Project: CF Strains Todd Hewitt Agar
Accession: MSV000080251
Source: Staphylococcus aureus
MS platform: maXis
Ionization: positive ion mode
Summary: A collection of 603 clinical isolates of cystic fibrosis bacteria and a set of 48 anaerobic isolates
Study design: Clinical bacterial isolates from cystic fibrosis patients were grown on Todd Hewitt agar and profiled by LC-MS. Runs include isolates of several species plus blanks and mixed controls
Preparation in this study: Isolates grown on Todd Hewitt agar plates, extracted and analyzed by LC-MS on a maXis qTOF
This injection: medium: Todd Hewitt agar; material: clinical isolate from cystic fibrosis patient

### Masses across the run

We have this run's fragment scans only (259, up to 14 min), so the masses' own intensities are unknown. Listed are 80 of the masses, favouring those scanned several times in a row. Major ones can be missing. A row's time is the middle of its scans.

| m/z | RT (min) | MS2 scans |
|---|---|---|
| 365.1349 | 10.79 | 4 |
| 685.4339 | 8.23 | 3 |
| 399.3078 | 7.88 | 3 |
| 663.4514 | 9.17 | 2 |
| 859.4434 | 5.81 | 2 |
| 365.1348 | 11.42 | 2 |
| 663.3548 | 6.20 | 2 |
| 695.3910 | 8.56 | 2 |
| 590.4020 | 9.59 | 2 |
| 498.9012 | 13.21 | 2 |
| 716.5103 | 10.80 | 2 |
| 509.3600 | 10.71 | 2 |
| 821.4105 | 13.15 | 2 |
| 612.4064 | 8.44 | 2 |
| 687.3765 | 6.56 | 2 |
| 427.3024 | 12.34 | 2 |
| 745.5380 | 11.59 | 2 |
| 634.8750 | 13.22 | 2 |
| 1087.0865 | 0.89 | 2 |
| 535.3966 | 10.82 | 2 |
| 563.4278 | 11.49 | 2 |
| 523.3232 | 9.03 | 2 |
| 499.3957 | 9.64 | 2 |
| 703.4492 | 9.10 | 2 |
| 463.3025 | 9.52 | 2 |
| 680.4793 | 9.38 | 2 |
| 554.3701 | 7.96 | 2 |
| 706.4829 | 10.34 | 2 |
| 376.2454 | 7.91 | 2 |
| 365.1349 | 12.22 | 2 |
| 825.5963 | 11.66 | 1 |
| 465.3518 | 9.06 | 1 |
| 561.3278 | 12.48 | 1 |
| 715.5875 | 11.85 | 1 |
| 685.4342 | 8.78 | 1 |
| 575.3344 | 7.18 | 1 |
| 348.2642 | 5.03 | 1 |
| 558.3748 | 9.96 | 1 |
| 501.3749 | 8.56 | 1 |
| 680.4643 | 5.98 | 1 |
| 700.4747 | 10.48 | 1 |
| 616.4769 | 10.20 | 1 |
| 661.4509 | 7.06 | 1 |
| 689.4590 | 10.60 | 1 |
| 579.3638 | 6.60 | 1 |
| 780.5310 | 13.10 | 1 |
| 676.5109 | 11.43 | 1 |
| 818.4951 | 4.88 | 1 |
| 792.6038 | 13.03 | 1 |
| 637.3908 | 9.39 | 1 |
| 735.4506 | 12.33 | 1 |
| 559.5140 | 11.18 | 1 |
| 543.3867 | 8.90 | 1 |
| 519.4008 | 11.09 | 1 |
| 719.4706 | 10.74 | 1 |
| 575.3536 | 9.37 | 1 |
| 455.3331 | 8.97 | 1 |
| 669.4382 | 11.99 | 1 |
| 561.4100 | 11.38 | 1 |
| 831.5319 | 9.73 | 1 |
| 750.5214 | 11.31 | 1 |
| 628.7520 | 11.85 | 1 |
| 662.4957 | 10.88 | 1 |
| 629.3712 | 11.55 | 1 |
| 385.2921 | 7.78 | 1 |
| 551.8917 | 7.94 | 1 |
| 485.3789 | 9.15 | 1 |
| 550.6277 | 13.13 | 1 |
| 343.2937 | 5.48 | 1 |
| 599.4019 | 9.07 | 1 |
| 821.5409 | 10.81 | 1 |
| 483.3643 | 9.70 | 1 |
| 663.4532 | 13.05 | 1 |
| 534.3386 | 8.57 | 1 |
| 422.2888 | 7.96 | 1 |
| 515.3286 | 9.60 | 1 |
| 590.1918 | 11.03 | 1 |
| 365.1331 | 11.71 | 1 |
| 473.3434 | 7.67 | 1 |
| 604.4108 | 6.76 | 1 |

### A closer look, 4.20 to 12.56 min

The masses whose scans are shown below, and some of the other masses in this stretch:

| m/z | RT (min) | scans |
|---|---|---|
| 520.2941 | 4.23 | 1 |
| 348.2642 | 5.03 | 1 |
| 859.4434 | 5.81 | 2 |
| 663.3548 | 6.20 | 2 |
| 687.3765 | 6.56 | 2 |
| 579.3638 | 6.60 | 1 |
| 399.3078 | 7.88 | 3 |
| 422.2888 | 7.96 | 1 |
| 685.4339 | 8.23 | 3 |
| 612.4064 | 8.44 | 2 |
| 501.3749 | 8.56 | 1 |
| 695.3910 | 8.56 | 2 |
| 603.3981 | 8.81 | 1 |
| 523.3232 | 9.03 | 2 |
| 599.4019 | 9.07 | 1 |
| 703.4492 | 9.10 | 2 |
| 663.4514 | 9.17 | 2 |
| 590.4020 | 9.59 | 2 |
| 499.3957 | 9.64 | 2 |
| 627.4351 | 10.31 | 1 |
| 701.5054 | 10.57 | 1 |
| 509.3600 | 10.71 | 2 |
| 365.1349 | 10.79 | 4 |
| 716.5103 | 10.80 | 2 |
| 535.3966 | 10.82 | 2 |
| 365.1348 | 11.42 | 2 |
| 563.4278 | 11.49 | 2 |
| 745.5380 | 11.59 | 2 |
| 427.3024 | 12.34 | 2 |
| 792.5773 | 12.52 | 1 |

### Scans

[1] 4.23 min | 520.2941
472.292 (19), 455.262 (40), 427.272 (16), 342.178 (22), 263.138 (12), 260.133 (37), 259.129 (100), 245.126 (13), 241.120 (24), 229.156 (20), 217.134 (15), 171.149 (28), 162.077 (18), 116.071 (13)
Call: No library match. No formula scored well. Losses from the precursor: CH4S to 472.292. Fragments with one fitting formula: 116.071 C5H10NO2+.

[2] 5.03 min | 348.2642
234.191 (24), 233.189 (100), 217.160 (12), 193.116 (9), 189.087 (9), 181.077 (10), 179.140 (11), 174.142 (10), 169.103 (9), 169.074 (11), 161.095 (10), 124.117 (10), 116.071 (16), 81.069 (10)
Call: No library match. Tentative formulas, best first: C20H34N3O2+ 0.10. Fragments with one fitting formula: 116.071 C5H10NO2+.

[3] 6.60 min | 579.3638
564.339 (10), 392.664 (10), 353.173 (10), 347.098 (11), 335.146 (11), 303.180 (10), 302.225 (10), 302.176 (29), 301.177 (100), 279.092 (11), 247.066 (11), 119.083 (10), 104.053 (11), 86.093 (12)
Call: Ion formula probably C34H52NaO6+. A better scan would help confirm this.

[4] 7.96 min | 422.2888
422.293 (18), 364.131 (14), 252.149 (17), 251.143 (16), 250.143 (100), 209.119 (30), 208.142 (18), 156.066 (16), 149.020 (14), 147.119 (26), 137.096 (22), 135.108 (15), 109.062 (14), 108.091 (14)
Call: Ion formula probably C24H40NO5+. A better scan would help confirm this. Much of the strong signal is not assigned to this ion.

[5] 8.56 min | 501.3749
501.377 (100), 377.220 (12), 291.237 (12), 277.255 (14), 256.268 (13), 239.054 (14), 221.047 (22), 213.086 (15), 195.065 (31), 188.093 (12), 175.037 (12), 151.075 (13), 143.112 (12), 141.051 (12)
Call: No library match. No formula scored well.

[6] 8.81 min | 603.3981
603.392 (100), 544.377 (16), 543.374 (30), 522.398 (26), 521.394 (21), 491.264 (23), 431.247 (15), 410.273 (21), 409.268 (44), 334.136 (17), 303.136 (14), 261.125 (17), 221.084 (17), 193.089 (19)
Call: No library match. No formula scored well. Losses from the precursor: C2H4O2 to 543.374.

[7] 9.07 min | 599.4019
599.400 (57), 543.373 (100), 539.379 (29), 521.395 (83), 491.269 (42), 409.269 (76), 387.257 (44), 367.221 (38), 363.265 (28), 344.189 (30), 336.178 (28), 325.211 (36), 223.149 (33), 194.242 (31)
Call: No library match. No formula scored well. Losses from the precursor: C2H4O2 to 539.379.

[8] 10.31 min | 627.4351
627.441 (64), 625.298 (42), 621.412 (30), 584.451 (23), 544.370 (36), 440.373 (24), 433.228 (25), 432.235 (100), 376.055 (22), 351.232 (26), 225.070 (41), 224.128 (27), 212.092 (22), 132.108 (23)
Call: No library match. No formula scored well.

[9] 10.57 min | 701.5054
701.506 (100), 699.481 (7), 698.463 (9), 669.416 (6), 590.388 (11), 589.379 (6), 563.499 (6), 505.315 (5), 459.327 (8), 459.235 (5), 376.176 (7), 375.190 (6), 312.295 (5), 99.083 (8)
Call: Ion formula probably C39H74O8P+. Another ion of the same compound would help confirm this.

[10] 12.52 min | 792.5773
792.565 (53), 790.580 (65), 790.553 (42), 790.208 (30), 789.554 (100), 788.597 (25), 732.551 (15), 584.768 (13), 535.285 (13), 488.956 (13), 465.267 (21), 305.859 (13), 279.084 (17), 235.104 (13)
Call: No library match. No formula scored well. Losses from the precursor: C2H4O2 to 732.551.

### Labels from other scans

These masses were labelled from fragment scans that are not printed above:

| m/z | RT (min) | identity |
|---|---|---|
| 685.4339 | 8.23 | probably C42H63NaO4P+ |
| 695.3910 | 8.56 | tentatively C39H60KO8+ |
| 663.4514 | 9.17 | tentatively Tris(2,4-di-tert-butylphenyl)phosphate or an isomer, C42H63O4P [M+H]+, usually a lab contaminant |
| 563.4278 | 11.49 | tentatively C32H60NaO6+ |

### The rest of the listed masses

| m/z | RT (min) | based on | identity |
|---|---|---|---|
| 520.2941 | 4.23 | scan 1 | unknown |
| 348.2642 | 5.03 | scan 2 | unknown |
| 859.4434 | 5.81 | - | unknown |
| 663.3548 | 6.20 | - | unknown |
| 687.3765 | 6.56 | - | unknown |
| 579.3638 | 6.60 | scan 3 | tentatively C34H52NaO6+ |
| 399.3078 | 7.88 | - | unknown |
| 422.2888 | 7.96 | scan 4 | tentatively C24H40NO5+ (the spectrum may be mixed) |
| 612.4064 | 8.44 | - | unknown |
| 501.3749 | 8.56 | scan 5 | unknown |
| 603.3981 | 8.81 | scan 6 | unknown |
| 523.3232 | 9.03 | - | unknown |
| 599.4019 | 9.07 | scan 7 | unknown |
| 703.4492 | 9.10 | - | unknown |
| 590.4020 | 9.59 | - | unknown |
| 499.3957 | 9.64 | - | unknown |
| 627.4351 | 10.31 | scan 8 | unknown |
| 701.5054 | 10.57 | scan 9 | tentatively C39H74O8P+ |
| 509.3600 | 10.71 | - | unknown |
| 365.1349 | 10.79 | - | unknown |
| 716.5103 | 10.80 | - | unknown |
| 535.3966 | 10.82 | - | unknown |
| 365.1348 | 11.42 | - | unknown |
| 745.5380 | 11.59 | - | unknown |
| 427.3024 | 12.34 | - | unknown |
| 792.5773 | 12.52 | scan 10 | unknown |